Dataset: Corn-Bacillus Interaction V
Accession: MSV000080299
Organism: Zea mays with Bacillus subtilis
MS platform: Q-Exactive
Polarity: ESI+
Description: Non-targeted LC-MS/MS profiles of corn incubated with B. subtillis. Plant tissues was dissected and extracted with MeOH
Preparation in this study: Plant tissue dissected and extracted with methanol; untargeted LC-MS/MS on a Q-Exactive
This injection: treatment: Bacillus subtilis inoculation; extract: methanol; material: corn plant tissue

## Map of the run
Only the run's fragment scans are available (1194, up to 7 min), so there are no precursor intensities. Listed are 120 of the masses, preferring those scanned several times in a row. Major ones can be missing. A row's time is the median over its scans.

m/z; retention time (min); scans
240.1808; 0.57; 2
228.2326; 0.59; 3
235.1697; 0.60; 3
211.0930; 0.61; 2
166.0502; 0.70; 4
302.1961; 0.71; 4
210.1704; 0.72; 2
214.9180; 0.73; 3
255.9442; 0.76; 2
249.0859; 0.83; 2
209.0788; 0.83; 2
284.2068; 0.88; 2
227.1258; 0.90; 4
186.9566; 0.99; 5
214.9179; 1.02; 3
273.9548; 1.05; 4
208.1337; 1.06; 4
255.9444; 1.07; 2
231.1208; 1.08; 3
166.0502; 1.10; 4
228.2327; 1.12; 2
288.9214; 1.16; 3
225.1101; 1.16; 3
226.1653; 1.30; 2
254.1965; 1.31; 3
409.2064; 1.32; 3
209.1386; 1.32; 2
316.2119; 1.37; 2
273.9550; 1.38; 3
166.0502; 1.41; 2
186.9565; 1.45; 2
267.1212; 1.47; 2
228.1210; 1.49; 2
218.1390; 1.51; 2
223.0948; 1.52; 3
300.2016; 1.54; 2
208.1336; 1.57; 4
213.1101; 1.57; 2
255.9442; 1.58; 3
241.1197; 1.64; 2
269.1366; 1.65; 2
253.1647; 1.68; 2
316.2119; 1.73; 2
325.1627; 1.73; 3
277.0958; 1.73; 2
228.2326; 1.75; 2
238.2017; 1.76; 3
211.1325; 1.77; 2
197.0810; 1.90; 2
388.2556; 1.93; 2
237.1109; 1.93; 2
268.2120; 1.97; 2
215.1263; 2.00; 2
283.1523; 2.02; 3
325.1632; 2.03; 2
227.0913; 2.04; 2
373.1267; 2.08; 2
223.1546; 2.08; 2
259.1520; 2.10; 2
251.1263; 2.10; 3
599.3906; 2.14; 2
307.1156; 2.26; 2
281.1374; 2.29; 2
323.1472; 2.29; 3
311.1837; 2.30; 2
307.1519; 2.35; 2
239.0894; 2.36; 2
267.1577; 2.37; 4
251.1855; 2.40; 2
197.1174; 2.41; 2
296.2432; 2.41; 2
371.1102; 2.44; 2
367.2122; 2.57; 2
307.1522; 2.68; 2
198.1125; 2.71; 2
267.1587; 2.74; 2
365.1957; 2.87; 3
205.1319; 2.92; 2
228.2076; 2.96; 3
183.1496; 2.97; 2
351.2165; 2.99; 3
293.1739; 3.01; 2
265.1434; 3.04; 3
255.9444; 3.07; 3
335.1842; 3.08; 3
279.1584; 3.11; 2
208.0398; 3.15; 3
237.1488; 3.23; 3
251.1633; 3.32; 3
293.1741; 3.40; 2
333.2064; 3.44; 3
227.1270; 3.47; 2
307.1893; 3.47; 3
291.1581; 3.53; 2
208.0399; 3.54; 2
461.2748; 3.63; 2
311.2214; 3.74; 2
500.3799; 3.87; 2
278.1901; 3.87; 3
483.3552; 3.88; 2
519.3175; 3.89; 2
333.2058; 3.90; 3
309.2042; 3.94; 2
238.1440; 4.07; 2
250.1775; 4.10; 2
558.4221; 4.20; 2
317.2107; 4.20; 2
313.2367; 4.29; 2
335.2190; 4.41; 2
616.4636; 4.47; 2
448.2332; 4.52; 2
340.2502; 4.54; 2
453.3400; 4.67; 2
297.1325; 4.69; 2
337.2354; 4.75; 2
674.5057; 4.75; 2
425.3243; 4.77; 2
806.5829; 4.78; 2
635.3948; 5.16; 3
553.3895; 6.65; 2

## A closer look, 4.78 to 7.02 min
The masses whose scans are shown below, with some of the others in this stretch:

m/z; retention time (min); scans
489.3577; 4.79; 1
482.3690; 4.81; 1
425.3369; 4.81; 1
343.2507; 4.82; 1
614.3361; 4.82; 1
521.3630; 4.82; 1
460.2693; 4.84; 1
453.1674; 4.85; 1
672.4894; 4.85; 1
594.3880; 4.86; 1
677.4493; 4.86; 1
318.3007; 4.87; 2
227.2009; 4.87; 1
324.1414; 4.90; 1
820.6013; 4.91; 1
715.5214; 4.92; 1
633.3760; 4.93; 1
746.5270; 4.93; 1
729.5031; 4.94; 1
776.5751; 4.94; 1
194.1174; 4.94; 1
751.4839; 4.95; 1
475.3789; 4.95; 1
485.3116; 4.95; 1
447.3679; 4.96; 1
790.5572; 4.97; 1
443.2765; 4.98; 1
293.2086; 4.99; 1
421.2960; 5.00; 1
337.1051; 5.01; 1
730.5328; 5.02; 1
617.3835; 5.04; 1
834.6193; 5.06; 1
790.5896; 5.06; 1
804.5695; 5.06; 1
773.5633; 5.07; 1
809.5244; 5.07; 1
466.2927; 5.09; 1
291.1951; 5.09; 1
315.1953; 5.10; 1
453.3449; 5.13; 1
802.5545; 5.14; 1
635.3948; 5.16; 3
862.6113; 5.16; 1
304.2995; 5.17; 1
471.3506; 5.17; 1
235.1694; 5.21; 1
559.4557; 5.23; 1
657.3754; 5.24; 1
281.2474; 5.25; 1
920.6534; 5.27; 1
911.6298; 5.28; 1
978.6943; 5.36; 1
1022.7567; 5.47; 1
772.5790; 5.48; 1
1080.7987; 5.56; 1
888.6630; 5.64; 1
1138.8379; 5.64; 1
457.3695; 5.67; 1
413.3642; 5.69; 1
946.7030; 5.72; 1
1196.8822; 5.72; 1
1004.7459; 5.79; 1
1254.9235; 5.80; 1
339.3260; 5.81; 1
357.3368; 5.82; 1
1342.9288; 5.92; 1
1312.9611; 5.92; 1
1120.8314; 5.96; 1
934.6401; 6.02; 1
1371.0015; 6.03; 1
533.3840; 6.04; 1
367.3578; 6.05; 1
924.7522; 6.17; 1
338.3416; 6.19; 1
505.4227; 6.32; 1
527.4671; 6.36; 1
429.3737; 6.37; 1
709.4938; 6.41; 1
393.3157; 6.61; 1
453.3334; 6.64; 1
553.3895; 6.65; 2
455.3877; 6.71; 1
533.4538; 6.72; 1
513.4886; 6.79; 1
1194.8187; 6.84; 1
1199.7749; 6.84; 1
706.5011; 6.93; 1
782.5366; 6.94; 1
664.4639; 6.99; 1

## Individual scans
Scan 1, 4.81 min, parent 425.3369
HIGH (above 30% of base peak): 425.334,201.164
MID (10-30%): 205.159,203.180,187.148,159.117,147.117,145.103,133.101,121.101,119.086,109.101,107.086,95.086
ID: Small ions: 159.117 C12H15+, 147.117 C11H15+, 133.101 C10H13+, 121.101 C9H13+, 119.086 C9H11+, 109.101 C8H13+, 107.086 C8H11+, 95.086 C7H11+.

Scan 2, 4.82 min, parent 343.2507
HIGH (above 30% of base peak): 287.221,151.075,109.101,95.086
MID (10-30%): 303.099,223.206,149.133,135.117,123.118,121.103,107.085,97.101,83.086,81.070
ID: Ion C19H35O5+, likely [M+H]+ of C19H34O5; structure open. This scan alone may not settle the call. (p = 0.74).
Assigned peaks:
- 287.221 = C16H31O4+ (C3H4O lost)
- 223.206 = C15H27O+
- 151.075 = C9H11O2+
- 149.133 = C11H17+
- 135.117 = C10H15+
- 109.101 = C8H13+
- 107.085 = C8H11+
- 97.101 = C7H13+
- 95.086 = C7H11+
- 83.086 = C6H11+
- 81.070 = C6H9+

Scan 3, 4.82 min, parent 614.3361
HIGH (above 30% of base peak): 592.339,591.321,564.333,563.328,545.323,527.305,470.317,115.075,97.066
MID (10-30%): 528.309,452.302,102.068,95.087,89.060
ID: Best ion formula, uncertain: C27H53NO12P+. This scan alone may not settle the call.

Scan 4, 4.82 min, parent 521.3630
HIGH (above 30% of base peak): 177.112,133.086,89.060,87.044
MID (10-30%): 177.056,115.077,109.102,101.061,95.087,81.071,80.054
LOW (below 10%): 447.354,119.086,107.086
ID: Small ions: 119.086 C9H11+, 115.077 C6H11O2+, 109.102 C8H13+, 107.086 C8H11+, 101.061 C5H9O2+, 95.087 C7H11+, 89.060 C4H9O2+, 87.044 C4H7O2+, 81.071 C6H9+. Commonly read as 89.060 (polyethylene glycol unit), though other structures fit. Tentative formulas, best first: C26H53N2O6S+, score 0.33.

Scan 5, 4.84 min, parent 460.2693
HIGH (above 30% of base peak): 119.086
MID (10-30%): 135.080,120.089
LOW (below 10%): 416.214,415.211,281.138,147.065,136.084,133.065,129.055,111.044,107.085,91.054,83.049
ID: Best ion formula, uncertain: C26H38NO6+. This scan alone may not settle the call. (p = 0.66).
Assigned peaks:
- 415.211 = C24H31O6+ (C2H7N lost)
- 135.080 = C9H11O+
- 119.086 = C9H11+
- 107.085 = C8H11+

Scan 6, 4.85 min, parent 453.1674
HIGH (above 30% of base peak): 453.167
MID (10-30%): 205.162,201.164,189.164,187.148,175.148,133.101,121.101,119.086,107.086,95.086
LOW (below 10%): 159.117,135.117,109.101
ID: Small ions: 159.117 C12H15+, 135.117 C10H15+, 133.101 C10H13+, 121.101 C9H13+, 119.086 C9H11+, 109.101 C8H13+, 107.086 C8H11+, 95.086 C7H11+.

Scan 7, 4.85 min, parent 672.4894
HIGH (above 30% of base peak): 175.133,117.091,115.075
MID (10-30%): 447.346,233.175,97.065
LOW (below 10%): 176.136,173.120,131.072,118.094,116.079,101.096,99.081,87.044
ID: Ion C33H70NO12+, likely [M+NH4]+ of C33H66O12; structure open. (p = 0.85).
Chance of each structure for C33H66O12 [M+NH4]+:
- CC(O)COC(C)COC(C)COC(C)COC(C)COC(C)COC(C)COC(C)COC(C)COC(C)COCC1CO1 (in silico) (13%)
- not listed (87%)
Assigned peaks:
- 233.175 = C12H25O4+
- 175.133 = C9H19O3+
- 117.091 = C6H13O2+
- 115.075 = C6H11O2+
- 101.096 = C6H13O+
- 99.081 = C6H11O+
- 97.065 = C6H9O+
- 87.044 = C4H7O2+

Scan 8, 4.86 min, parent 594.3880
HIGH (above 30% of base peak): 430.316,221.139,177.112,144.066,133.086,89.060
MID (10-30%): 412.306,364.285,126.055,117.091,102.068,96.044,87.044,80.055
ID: Ion C29H56NO11+, likely [M+H]+ of C29H55NO11; structure open. (p = 0.72).
Assigned peaks:
- 430.316 = C23H44NO6+
- 412.306 = C23H42NO5+
- 221.139 = C10H21O5+
- 177.112 = C8H17O4+
- 144.066 = C6H10NO3+
- 133.086 = C6H13O3+
- 126.055 = C6H8NO2+
- 117.091 = C6H13O2+
- 96.044 = C5H6NO+
- 89.060 = C4H9O2+
- 87.044 = C4H7O2+

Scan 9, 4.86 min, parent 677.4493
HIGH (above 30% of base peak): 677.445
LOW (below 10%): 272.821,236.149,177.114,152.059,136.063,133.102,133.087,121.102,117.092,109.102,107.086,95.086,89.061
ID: Comes out with scan 7, and the two masses fit one molecule, C33H66O12, as [M+NH4]+ there and [M+Na]+ here. That would make the ion C33H66NaO12+.
Assigned peaks:
- 677.445 = C33H66NaO12+ (precursor)
- 133.102 = C10H13+
- 133.087 = C6H13O3+
- 121.102 = C9H13+
- 117.092 = C6H13O2+
- 109.102 = C8H13+
- 107.086 = C8H11+
- 95.086 = C7H11+
- 89.061 = C4H9O2+

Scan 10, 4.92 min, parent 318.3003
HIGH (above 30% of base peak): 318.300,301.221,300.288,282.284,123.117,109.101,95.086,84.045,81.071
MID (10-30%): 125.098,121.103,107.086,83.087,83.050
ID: Best ion formula, uncertain: C18H40NO3+. (p = 0.87).
Assigned peaks:
- 318.300 = C18H40NO3+ (precursor)
- 300.288 = C18H38NO2+ (H2O lost)
- 123.117 = C9H15+
- 109.101 = C8H13+
- 107.086 = C8H11+
- 95.086 = C7H11+
- 84.045 = C4H6NO+
- 83.087 = C6H11+
- 83.050 = C5H7O+
- 81.071 = C6H9+

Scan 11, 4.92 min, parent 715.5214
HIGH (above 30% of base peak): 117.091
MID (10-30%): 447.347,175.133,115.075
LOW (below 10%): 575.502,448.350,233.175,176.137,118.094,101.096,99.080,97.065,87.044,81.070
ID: Tentatively PPG (12), CC(O)COC(C)COC(C)COC(C)COC(C)COC(C)COC(C)COC(C)COC(C)COC(C)COC(C)COC(C)CO (C36H74O13, [M+H]+). (p = 0.68). Likely class: Organooxygen compounds.
Chance of each structure for C36H74O13 [M+H]+:
- PPG (12), CC(O)COC(C)COC(C)COC(C)COC(C)COC(C)COC(C)COC(C)COC(C)COC(C)COC(C)COC(C)CO (68%)
- not listed (32%)
Assigned peaks:
- 233.175 = C12H25O4+
- 175.133 = C9H19O3+
- 117.091 = C6H13O2+
- 115.075 = C6H11O2+
- 101.096 = C6H13O+
- 99.080 = C6H11O+

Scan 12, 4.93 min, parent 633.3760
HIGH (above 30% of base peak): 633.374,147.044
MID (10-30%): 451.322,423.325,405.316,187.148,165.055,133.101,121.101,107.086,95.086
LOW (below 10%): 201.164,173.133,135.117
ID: Ion C39H53O7+, likely [M+H]+ of C39H52O7; structure open. This scan alone may not settle the call. (p = 0.70).
Assigned peaks:
- 633.374 = C39H53O7+ (precursor)
- 451.322 = C30H43O3+
- 423.325 = C29H43O2+
- 405.316 = C29H41O+
- 201.164 = C15H21+
- 187.148 = C14H19+
- 173.133 = C13H17+
- 165.055 = C9H9O3+
- 147.044 = C9H7O2+
- 135.117 = C10H15+
- 133.101 = C10H13+
- 121.101 = C9H13+
- 107.086 = C8H11+
- 95.086 = C7H11+

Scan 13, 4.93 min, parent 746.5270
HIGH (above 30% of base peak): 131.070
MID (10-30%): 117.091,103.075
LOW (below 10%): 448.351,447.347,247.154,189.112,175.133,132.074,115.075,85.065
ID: Ion C36H76NO14+, likely [M+NH4]+ of C36H72O14; structure open. (p = 0.74).
Chance of each structure for C36H72O14 [M+NH4]+:
- CC(O)COC(C)COC(C)COC(C)COC(C)COC(C)COC(C)COC(C)COC(C)COC(C)COC(C)COC(C)C(=O)O (in silico) (10%)
- CC(O)COC(C)COC(C)COC(C)COC(C)COC(C)COC(C)COC(C)COC(C)COC(C)COC(C)COCCC(=O)O (5%)
- not listed (85%)
Assigned peaks:
- 189.112 = C9H17O4+
- 131.070 = C6H11O3+
- 117.091 = C6H13O2+
- 103.075 = C5H11O2+

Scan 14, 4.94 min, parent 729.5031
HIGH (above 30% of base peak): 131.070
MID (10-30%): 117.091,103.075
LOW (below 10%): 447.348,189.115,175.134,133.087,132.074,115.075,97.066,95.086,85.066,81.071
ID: Elutes with scan 13, and together they fit one molecule, C36H72O14, as [M+NH4]+ there and [M+H]+ here. So this ion is probably C36H73O14+.
Chance of each structure for C36H72O14 [M+H]+:
- CC(O)COC(C)COC(C)COC(C)COC(C)COC(C)COC(C)COC(C)COC(C)COC(C)COC(C)COCCC(=O)O (8%)
- CC(O)COC(C)COC(C)COC(C)COC(C)COC(C)COC(C)COC(C)COC(C)COC(C)COC(C)COC(C)C(=O)O (in silico) (6%)
- not listed (86%)
Assigned peaks:
- 131.070 = C6H11O3+
- 117.091 = C6H13O2+
- 115.075 = C6H11O2+
- 103.075 = C5H11O2+

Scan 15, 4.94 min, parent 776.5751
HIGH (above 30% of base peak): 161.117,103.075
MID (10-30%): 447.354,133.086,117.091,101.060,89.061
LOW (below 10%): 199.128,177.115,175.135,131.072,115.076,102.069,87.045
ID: Ion C38H82NO14+, likely [M+NH4]+ of C38H78O14; structure open. (p = 0.81).
Chance of each structure for C38H78O14 [M+NH4]+:
- CC(O)COC(C)COC(C)COC(C)COC(C)COC(C)COC(C)COC(C)COC(C)COC(C)COC(C)COC(C)COCCO (in silico) (6%)
- CCOCC(O)COC(C)COC(C)COC(C)COC(C)COC(C)COC(C)COC(C)COC(C)COC(C)COC(C)COC(C)CO (6%)
- CC(CO)OCC(C)OCC(C)OCC(C)OCC(C)OCC(C)OCC(C)OCC(C)OCC(C)OCC(C)OCC(C)OCC(C)OCCO (in silico) (5%)
- not listed (83%)
Assigned peaks:
- 161.117 = C8H17O3+
- 133.086 = C6H13O3+
- 117.091 = C6H13O2+
- 115.076 = C6H11O2+
- 103.075 = C5H11O2+
- 101.060 = C5H9O2+
- 89.061 = C4H9O2+
- 87.045 = C4H7O2+

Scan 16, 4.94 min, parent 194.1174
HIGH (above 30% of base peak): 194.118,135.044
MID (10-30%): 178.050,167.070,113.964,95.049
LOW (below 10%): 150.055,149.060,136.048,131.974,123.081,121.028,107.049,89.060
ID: Ion C11H16NO2+, likely [M+H]+ of C11H15NO2; structure open. (p = 0.74).
Assigned peaks:
- 194.118 = C11H16NO2+ (precursor)
- 150.055 = C8H8NO2+ (C3H8 lost)
- 149.060 = C9H9O2+ (C2H7N lost)
- 135.044 = C8H7O2+ (C3H9N lost)
- 123.081 = C8H11O+ (C3H5NO lost)
- 107.049 = C7H7O+ (C4H9NO lost)
- 95.049 = C6H7O+ (C5H9NO lost)

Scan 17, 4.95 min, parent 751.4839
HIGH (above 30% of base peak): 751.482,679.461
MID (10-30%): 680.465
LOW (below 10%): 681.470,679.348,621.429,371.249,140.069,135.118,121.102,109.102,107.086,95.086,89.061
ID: Elutes with scan 13, and the two masses fit one molecule, C36H72O14, as [M+NH4]+ there and [M+Na]+ here. So this ion is probably C36H72NaO14+.

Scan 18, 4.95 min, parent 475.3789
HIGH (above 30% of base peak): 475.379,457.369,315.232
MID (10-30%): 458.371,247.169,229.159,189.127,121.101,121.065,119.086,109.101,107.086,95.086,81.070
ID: Best ion formula, uncertain: C30H51O4+. This spectrum alone may not be enough to confirm it. (p = 0.55).
Assigned peaks:
- 475.379 = C30H51O4+ (precursor)
- 457.369 = C30H49O3+ (H2O lost)
- 315.232 = C21H31O2+
- 247.169 = C16H23O2+
- 229.159 = C16H21O+
- 189.127 = C13H17O+
- 121.101 = C9H13+
- 121.065 = C8H9O+
- 119.086 = C9H11+
- 109.101 = C8H13+
- 107.086 = C8H11+
- 95.086 = C7H11+
- 81.070 = C6H9+

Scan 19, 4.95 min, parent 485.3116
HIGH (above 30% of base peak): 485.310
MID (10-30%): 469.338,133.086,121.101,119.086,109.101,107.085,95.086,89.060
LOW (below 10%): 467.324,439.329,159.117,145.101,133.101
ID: Best ion formula, uncertain: C24H46NaO8+. This spectrum alone may not be enough to confirm it. (p = 0.51).
Assigned peaks:
- 485.310 = C24H46NaO8+ (precursor)
- 159.117 = C12H15+
- 145.101 = C11H13+
- 133.101 = C10H13+
- 133.086 = C6H13O3+
- 121.101 = C9H13+
- 119.086 = C9H11+
- 109.101 = C8H13+
- 107.085 = C8H11+
- 95.086 = C7H11+
- 89.060 = C4H9O2+

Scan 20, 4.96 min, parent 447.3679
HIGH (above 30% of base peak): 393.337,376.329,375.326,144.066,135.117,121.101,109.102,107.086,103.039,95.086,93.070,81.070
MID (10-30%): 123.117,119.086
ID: Ion C25H51O6+, likely [M+H]+ of C25H50O6; structure open. (p = 0.87).
Assigned peaks:
- 393.337 = C25H45O3+ (3 H2O lost)
- 375.326 = C25H43O2+
- 135.117 = C10H15+
- 123.117 = C9H15+
- 121.101 = C9H13+
- 119.086 = C9H11+
- 109.102 = C8H13+
- 107.086 = C8H11+
- 103.039 = C4H7O3+
- 95.086 = C7H11+
- 93.070 = C7H9+
- 81.070 = C6H9+

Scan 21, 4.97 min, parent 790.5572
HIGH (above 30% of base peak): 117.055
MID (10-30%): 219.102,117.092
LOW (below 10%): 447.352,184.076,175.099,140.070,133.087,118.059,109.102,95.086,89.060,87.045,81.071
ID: Small ions: 117.055 C5H9O3+, 89.060 C4H9O2+, 87.045 C4H7O2+.

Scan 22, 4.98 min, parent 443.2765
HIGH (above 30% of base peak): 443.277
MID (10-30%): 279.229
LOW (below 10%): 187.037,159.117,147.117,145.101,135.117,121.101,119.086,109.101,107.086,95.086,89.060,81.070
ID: Ion C25H40NaO5+, likely [M+Na]+ of C25H40O5; structure open. (p = 0.84).
Assigned peaks:
- 443.277 = C25H40NaO5+ (precursor)
- 279.229 = C16H32NaO2+
- 187.037 = C9H8NaO3+
- 159.117 = C12H15+
- 147.117 = C11H15+
- 145.101 = C11H13+
- 135.117 = C10H15+
- 121.101 = C9H13+
- 119.086 = C9H11+
- 109.101 = C8H13+
- 107.086 = C8H11+
- 95.086 = C7H11+
- 81.070 = C6H9+

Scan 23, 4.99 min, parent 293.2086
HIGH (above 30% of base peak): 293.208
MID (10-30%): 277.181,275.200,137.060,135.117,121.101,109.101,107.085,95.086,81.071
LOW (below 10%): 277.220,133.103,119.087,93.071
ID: Best ion formula, uncertain: C16H30NaO3+. Possibly formed in the source. (p = 0.61).
Assigned peaks:
- 293.208 = C16H30NaO3+ (precursor)
- 275.200 = C16H28NaO2+ (H2O lost)
- 135.117 = C10H15+
- 121.101 = C9H13+
- 119.087 = C9H11+
- 109.101 = C8H13+
- 107.085 = C8H11+
- 95.086 = C7H11+
- 93.071 = C7H9+
- 81.071 = C6H9+

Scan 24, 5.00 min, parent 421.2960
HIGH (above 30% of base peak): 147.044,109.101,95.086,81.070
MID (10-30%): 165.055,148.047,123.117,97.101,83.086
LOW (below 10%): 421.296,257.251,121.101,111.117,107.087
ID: Appears at about the same time as scan 22, and together they fit one molecule, C25H40O5, as [M+Na]+ there and [M+H]+ here. [M+H]+ of C25H40O5; a weak lead is O=C(C=Cc1ccc(O)cc1)OC(CCCCCCO)CCCCCCCCCO or something close to it. (p = 0.51).
Chance of each structure for C25H40O5 [M+H]+:
- O=C(C=Cc1ccc(O)cc1)OC(CCCCCCO)CCCCCCCCCO (32%)
- not listed (68%)
Assigned peaks:
- 421.296 = C25H41O5+ (precursor)
- 165.055 = C9H9O3+
- 147.044 = C9H7O2+
- 123.117 = C9H15+
- 121.101 = C9H13+
- 111.117 = C8H15+
- 109.101 = C8H13+
- 107.087 = C8H11+
- 97.101 = C7H13+
- 95.086 = C7H11+
- 83.086 = C6H11+
- 81.070 = C6H9+

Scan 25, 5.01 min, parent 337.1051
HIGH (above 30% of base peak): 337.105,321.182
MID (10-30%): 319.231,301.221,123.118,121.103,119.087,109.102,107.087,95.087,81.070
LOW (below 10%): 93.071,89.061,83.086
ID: Ion C18H18NaO5+, likely [M+Na]+ of C18H18O5; structure open. (p = 0.85).
Assigned peaks:
- 337.105 = C18H18NaO5+ (precursor)
- 109.102 = C8H13+
- 107.087 = C8H11+
- 95.087 = C7H11+
- 93.071 = C7H9+
- 83.086 = C6H11+
- 81.070 = C6H9+

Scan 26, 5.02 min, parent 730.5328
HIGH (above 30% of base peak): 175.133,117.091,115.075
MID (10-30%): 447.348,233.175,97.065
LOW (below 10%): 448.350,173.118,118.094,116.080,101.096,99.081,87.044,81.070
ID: Ion C36H76NO13+, likely [M+NH4]+ of C36H72O13; structure open. (p = 0.77).
Chance of each structure for C36H72O13 [M+NH4]+:
- CC(O)COC(C)COC(C)COC(C)COC(C)COC(C)COC(C)COC(C)COC(C)COC(C)COC(C)COCC1CO1 (in silico) (11%)
- not listed (89%)
Assigned peaks:
- 233.175 = C12H25O4+
- 175.133 = C9H19O3+
- 173.118 = C9H17O3+
- 117.091 = C6H13O2+
- 115.075 = C6H11O2+
- 101.096 = C6H13O+
- 99.081 = C6H11O+
- 97.065 = C6H9O+
- 87.044 = C4H7O2+

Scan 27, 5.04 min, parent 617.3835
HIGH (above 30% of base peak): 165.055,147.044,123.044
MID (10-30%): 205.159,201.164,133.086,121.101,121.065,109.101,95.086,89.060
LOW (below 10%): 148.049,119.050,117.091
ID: Best ion formula, uncertain: C39H53O6+. (p = 0.81).
Assigned peaks:
- 205.159 = C14H21O+
- 201.164 = C15H21+
- 165.055 = C9H9O3+
- 147.044 = C9H7O2+
- 123.044 = C7H7O2+
- 121.101 = C9H13+
- 121.065 = C8H9O+
- 119.050 = C8H7O+
- 117.091 = C6H13O2+
- 109.101 = C8H13+
- 95.086 = C7H11+

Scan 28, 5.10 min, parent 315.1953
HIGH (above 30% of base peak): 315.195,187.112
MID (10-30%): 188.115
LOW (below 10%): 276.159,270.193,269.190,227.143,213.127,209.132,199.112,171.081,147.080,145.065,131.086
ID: Putatively 1,4a-dimethyl-9-oxo-7-propan-2-yl-3,4,10,10a-tetrahydro-2H-phenanthrene-1-carboxylic acid (C20H26O3, [M+H]+): CC(C)c1ccc2c(c1)C(=O)CC1C(C)(C(=O)O)CCCC21C. Belongs to Lipids and lipid-like molecules / Prenol lipids.
Assigned peaks:
- 315.195 = C20H27O3+ (precursor)
- 269.190 = C19H25O+ (CH2O2 lost)
- 227.143 = C16H19O+ (C4H8O2 lost)
- 213.127 = C15H17O+
- 209.132 = C16H17+
- 199.112 = C14H15O+
- 187.112 = C13H15O+
- 171.081 = C12H11O+
- 147.080 = C10H11O+
- 145.065 = C10H9O+
- 131.086 = C10H11+

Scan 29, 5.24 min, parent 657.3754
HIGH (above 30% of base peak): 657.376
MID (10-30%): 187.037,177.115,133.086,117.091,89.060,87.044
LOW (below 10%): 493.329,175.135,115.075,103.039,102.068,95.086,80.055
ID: Ion C39H54NaO7+, likely [M+Na]+ of C39H54O7; structure open. (p = 0.93).
Assigned peaks:
- 657.376 = C39H54NaO7+ (precursor)
- 187.037 = C9H8NaO3+
- 117.091 = C6H13O2+
- 115.075 = C6H11O2+
- 103.039 = C4H7O3+
- 95.086 = C7H11+
- 87.044 = C4H7O2+

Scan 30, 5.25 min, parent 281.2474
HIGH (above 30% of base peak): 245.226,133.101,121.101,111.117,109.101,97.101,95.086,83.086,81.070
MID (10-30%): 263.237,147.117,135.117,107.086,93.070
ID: Ion formula C18H33O2+; adduct and structure open. (p = 1.00). Likely class: Fatty Acyls.
Assigned peaks:
- 263.237 = C18H31O+ (H2O lost)
- 245.226 = C18H29+ (2 H2O lost)
- 147.117 = C11H15+
- 135.117 = C10H15+
- 133.101 = C10H13+
- 121.101 = C9H13+
- 111.117 = C8H15+
- 109.101 = C8H13+
- 107.086 = C8H11+
- 97.101 = C7H13+
- 95.086 = C7H11+
- 93.070 = C7H9+
- 83.086 = C6H11+
- 81.070 = C6H9+

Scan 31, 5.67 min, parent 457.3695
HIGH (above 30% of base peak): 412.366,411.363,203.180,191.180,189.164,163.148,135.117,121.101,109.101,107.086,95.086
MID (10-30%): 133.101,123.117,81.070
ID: Ion C30H49O3+, likely [M+H]+ of C30H48O3; structure open. (p = 0.95). Likely class: Prenol lipids.
Assigned peaks:
- 411.363 = C29H47O+ (CH2O2 lost)
- 203.180 = C15H23+
- 191.180 = C14H23+
- 189.164 = C14H21+
- 163.148 = C12H19+
- 135.117 = C10H15+
- 133.101 = C10H13+
- 123.117 = C9H15+
- 121.101 = C9H13+
- 109.101 = C8H13+
- 107.086 = C8H11+
- 95.086 = C7H11+
- 81.070 = C6H9+

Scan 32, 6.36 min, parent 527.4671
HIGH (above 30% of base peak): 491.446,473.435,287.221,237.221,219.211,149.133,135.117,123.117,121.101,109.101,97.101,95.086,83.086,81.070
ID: Ion C32H63O5+, likely [M+H]+ of C32H62O5; structure open. (p = 0.93).
Chance of each structure for C32H62O5 [M+H]+:
- 16-(16-hydroxyhexadecanoyloxy)hexadecanoic acid, O=C(O)CCCCCCCCCCCCCCCOC(=O)CCCCCCCCCCCCCCCO (31%)
- 16-hydroxyhexadecanoyl 16-hydroxyhexadecanoate, O=C(CCCCCCCCCCCCCCCO)OC(=O)CCCCCCCCCCCCCCCO (5%)
- not listed (64%)
Assigned peaks:
- 491.446 = C32H59O3+ (2 H2O lost)
- 473.435 = C32H57O2+ (3 H2O lost)
- 287.221 = C16H31O4+
- 237.221 = C16H29O+
- 219.211 = C16H27+
- 149.133 = C11H17+
- 135.117 = C10H15+
- 123.117 = C9H15+
- 121.101 = C9H13+
- 109.101 = C8H13+
- 97.101 = C7H13+
- 95.086 = C7H11+
- 83.086 = C6H11+
- 81.070 = C6H9+

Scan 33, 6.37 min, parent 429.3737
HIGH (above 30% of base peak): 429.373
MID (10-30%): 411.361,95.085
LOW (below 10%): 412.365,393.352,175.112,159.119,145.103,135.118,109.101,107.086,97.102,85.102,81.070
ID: Ion C29H49O2+, likely [M+H]+ of C29H48O2; structure open. (p = 0.95). Likely class: Steroids and steroid derivatives.
Chance of each structure for C29H48O2 [M+H]+:
- CCC(CCC(C)C1CCC2C3C(=O)C=C4CC(O)CCC4(C)C3CCC12C)C(C)C (46%)
- Stigmastane-3,6-dione, CCC(CCC(C)C1CCC2C3CC(=O)C4CC(=O)CCC4(C)C3CCC12C)C(C)C (8%)
- CCC(CCC(C)C1CCC2C3C(C=O)=C4CC(O)CCC4(C)C3CCC12C)C(C)C (4%)
- CCC(CCC(C)C1CCC2C3C(=O)C(=O)C4CCCCC4(C)C3CCC12C)C(C)C (3%)
- not listed (39%)
Assigned peaks:
- 429.373 = C29H49O2+ (precursor)
- 411.361 = C29H47O+ (H2O lost)
- 393.352 = C29H45+ (2 H2O lost)
- 175.112 = C12H15O+
- 109.101 = C8H13+
- 107.086 = C8H11+
- 97.102 = C7H13+
- 95.085 = C7H11+
- 85.102 = C6H13+
- 81.070 = C6H9+

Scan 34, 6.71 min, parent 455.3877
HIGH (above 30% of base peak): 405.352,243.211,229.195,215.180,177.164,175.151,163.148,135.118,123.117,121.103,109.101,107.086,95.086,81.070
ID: Ion formula C31H51O2+; adduct and structure open. (p = 1.00). Likely class: Prenol lipids.
Assigned peaks:
- 405.352 = C30H45+
- 243.211 = C18H27+
- 229.195 = C17H25+
- 215.180 = C16H23+
- 177.164 = C13H21+
- 163.148 = C12H19+
- 123.117 = C9H15+
- 109.101 = C8H13+
- 107.086 = C8H11+
- 95.086 = C7H11+
- 81.070 = C6H9+

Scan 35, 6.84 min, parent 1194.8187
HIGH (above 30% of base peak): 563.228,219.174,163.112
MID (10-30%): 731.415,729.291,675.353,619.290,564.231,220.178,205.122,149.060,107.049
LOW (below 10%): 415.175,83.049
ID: [M+NH4]+ of C73H108O12, probably Antioxidant 1010, CC(C)(C)c1cc(CCC(=O)OCC(COC(=O)CCc2cc(C(C)(C)C)c(O)c(C(C)(C)C)c2)(COC(=O)CCc2cc(C(C)(C)C)c(O)c(C(C)(C)C)c2)COC(=O)CCc2cc(C(C)(C)C)c(O)c(C(C)(C)C)c2)cc(C(C)(C)C)c1O. (p = 0.84).
Chance of each structure for C73H108O12 [M+NH4]+:
- Antioxidant 1010, CC(C)(C)c1cc(CCC(=O)OCC(COC(=O)CCc2cc(C(C)(C)C)c(O)c(C(C)(C)C)c2)(COC(=O)CCc2cc(C(C)(C)C)c(O)c(C(C)(C)C)c2)COC(=O)CCc2cc(C(C)(C)C)c(O)c(C(C)(C)C)c2)cc(C(C)(C)C)c1O (84%)
- not listed (16%)
Assigned peaks:
- 731.415 = C44H59O9+
- 729.291 = C41H45O12+
- 675.353 = C40H51O9+
- 415.175 = C23H27O7+
- 219.174 = C15H23O+ (piece *Cc1cc(C(C)(C)C)c(O)c(C(C)(C)C)c1)
- 205.122 = C13H17O2+
- 163.112 = C11H15O+
- 149.060 = C9H9O2+
- 107.049 = C7H7O+ hydroxybenzyl
- 83.049 = C5H7O+

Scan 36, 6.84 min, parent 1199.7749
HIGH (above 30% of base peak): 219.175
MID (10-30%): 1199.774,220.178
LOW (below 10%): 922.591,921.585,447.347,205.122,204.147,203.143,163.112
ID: Appears at about the same time as scan 35, and together they fit one molecule, C73H108O12, as [M+NH4]+ there and [M+Na]+ here. Antioxidant 1010, CC(C)(C)c1cc(CCC(=O)OCC(COC(=O)CCc2cc(C(C)(C)C)c(O)c(C(C)(C)C)c2)(COC(=O)CCc2cc(C(C)(C)C)c(O)c(C(C)(C)C)c2)COC(=O)CCc2cc(C(C)(C)C)c(O)c(C(C)(C)C)c2)cc(C(C)(C)C)c1O; C73H108O12, [M+Na]+. No standard was run. (p = 0.96).
Chance of each structure for C73H108O12 [M+Na]+:
- Antioxidant 1010, CC(C)(C)c1cc(CCC(=O)OCC(COC(=O)CCc2cc(C(C)(C)C)c(O)c(C(C)(C)C)c2)(COC(=O)CCc2cc(C(C)(C)C)c(O)c(C(C)(C)C)c2)COC(=O)CCc2cc(C(C)(C)C)c(O)c(C(C)(C)C)c2)cc(C(C)(C)C)c1O (96%)
- not listed (4%)
Assigned peaks:
- 1199.774 = C73H108NaO12+ (precursor)
- 219.175 = C15H23O+ (piece *Cc1cc(C(C)(C)C)c(O)c(C(C)(C)C)c1)
- 203.143 = C14H19O+

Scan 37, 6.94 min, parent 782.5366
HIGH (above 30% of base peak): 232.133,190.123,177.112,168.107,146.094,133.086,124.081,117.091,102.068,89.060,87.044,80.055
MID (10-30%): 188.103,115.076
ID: Small ions: 89.060 C4H9O2+, 87.044 C4H7O2+. Commonly read as 89.060 (polyethylene glycol unit), though other structures fit.

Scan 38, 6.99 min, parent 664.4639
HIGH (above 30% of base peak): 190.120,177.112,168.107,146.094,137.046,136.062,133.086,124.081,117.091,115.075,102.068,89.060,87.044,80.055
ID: Small ions: 89.060 C4H9O2+, 87.044 C4H7O2+. Commonly read as 89.060 (polyethylene glycol unit), though other structures fit.

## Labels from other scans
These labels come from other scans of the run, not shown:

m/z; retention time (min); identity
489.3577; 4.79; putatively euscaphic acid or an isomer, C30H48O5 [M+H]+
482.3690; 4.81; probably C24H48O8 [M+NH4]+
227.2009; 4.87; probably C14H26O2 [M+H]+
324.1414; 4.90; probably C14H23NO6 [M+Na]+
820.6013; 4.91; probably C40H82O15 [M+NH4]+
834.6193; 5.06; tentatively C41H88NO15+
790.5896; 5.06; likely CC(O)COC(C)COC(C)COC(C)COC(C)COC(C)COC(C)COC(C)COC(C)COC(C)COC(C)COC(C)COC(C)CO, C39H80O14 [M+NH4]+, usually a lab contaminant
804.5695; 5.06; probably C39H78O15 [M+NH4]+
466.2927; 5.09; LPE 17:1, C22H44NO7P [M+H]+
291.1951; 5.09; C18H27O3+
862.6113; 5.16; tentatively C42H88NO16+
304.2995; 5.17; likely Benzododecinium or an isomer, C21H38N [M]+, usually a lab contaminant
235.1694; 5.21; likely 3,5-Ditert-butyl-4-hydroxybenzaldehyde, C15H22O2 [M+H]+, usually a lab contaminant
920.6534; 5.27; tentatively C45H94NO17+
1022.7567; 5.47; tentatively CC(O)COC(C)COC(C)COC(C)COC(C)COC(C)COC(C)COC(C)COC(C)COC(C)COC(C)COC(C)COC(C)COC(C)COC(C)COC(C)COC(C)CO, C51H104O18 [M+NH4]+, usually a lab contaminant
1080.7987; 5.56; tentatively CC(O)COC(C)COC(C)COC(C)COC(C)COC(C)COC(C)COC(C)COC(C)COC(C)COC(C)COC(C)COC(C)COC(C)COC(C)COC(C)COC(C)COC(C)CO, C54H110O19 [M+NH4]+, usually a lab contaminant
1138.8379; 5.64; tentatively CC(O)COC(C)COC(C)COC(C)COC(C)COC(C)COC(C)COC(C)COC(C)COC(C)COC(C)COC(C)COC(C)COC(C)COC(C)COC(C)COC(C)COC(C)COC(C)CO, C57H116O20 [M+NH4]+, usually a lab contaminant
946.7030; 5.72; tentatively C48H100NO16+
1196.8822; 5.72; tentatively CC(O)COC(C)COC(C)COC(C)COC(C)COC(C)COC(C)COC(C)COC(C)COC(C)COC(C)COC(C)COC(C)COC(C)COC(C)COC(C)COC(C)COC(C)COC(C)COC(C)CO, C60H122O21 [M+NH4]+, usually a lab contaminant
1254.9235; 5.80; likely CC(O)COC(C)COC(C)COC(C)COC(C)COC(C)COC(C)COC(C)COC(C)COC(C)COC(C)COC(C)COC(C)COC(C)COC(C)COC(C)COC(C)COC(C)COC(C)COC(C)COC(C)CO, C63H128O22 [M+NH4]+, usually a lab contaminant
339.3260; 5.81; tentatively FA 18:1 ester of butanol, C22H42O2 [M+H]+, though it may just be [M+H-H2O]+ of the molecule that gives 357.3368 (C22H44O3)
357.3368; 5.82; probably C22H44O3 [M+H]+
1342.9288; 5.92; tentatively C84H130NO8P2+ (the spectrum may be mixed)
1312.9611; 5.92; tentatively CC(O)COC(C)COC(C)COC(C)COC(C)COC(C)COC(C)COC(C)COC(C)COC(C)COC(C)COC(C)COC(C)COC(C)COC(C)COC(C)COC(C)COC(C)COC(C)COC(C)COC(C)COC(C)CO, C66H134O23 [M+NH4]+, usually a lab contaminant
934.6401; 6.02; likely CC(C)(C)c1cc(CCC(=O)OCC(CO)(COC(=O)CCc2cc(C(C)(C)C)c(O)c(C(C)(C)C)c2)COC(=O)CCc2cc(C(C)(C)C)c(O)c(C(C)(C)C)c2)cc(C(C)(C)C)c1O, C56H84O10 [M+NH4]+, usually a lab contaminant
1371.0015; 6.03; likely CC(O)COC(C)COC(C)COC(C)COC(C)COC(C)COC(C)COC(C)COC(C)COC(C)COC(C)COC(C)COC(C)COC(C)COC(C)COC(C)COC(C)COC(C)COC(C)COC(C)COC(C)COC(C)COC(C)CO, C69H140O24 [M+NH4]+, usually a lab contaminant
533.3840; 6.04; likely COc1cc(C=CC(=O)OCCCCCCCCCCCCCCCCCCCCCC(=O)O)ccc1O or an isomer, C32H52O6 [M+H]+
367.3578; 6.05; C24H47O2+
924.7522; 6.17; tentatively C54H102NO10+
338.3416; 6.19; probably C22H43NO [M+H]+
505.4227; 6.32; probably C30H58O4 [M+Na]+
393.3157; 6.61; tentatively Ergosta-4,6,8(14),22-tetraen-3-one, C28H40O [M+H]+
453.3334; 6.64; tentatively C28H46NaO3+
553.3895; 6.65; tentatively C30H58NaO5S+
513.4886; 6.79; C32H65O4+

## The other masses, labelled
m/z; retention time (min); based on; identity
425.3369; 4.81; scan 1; unknown
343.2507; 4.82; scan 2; probably C19H34O5 [M+H]+
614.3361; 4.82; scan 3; tentatively C27H53NO12P+
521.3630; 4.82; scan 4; unknown
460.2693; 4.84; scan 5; tentatively C26H38NO6+
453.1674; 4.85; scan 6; unknown
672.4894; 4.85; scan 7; probably C33H66O12 [M+NH4]+
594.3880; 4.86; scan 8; probably C29H55NO11 [M+H]+
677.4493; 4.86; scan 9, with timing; probably [M+Na]+ of the molecule that gives 672.4894 (C33H66O12)
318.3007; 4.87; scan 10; tentatively C18H40NO3+
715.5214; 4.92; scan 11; tentatively PPG (12), C36H74O13 [M+H]+, usually a lab contaminant
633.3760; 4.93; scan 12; probably C39H52O7 [M+H]+
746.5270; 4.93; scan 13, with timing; probably [M+NH4]+ of the molecule that gives 729.5031 (C36H72O14)
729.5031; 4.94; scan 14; probably C36H72O14 [M+H]+
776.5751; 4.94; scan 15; probably C38H78O14 [M+NH4]+
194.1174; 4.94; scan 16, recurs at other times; probably C11H15NO2 [M+H]+ (perhaps background, or a peak's tail)
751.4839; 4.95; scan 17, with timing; probably [M+Na]+ of the molecule that gives 729.5031 (C36H72O14)
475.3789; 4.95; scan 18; tentatively C30H51O4+
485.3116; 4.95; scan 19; tentatively C24H46NaO8+
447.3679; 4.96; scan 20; probably C25H50O6 [M+H]+
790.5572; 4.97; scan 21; unknown
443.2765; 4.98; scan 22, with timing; probably [M+Na]+ of the molecule that gives 421.2960 (tentatively O=C(C=Cc1ccc(O)cc1)OC(CCCCCCO)CCCCCCCCCO or an isomer)
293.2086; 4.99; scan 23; tentatively C16H30NaO3+
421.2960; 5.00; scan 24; tentatively O=C(C=Cc1ccc(O)cc1)OC(CCCCCCO)CCCCCCCCCO or an isomer, C25H40O5 [M+H]+
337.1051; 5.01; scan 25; probably C18H18O5 [M+Na]+
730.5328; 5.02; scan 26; probably C36H72O13 [M+NH4]+
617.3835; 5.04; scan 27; tentatively C39H53O6+
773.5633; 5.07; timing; probably [M+H]+ of the molecule that gives 790.5896 (C39H80O14), usually a lab contaminant
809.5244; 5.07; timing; probably [M+Na]+ of the molecule that gives 804.5695 (C39H78O15)
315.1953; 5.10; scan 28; putatively 1,4a-dimethyl-9-oxo-7-propan-2-yl-3,4,10,10a-tetrahydro-2H-phenanthrene-1-carboxylic acid, C20H26O3 [M+H]+
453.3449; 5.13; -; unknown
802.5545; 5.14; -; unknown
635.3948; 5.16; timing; probably [M+H]+ of the molecule that gives 657.3754 (C39H54O7)
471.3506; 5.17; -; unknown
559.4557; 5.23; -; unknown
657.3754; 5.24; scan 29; probably C39H54O7 [M+Na]+
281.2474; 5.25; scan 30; C18H33O2+
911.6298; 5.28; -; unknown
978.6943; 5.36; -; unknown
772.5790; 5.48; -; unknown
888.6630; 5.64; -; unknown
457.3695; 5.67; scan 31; probably C30H48O3 [M+H]+
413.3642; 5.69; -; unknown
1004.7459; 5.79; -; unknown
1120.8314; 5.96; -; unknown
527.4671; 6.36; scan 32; probably C32H62O5 [M+H]+
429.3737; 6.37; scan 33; probably C29H48O2 [M+H]+
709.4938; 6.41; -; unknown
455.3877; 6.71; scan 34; C31H51O2+
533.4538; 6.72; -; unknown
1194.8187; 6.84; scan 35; likely Antioxidant 1010, C73H108O12 [M+NH4]+, usually a lab contaminant
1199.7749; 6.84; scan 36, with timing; probably [M+Na]+ of the molecule that gives 1194.8187 (likely Antioxidant 1010), usually a lab contaminant
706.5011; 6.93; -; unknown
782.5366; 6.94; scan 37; unknown
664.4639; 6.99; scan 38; unknown

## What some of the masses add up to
- At 4.85 min, 2 masses probably come from one molecule, C33H66O12: 672.4894 [M+NH4]+ and 677.4493 [M+Na]+.
- At 4.94 min, 3 masses probably come from one molecule, C36H72O14: 729.5031 [M+H]+, 751.4839 [M+Na]+ and 746.5270 [M+NH4]+.
- At 5.00 min, 2 masses probably come from one molecule, tentatively O=C(C=Cc1ccc(O)cc1)OC(CCCCCCO)CCCCCCCCCO or an isomer (C25H40O5): 421.2960 [M+H]+ and 443.2765 [M+Na]+.
- At 5.06 min, 2 masses probably come from one molecule, likely CC(O)COC(C)COC(C)COC(C)COC(C)COC(C)COC(C)COC(C)COC(C)COC(C)COC(C)COC(C)COC(C)CO (C39H80O14), usually a lab contaminant: 790.5896 [M+NH4]+ and 773.5633 [M+H]+.
- At 5.06 min, 2 masses probably come from one molecule, C39H78O15: 804.5695 [M+NH4]+ and 809.5244 [M+Na]+.
- At 5.24 min, 2 masses probably come from one molecule, C39H54O7: 657.3754 [M+Na]+ and 635.3948 [M+H]+.
- At 6.84 min, 2 masses probably come from one molecule, likely Antioxidant 1010 (C73H108O12), usually a lab contaminant: 1194.8187 [M+NH4]+ and 1199.7749 [M+Na]+.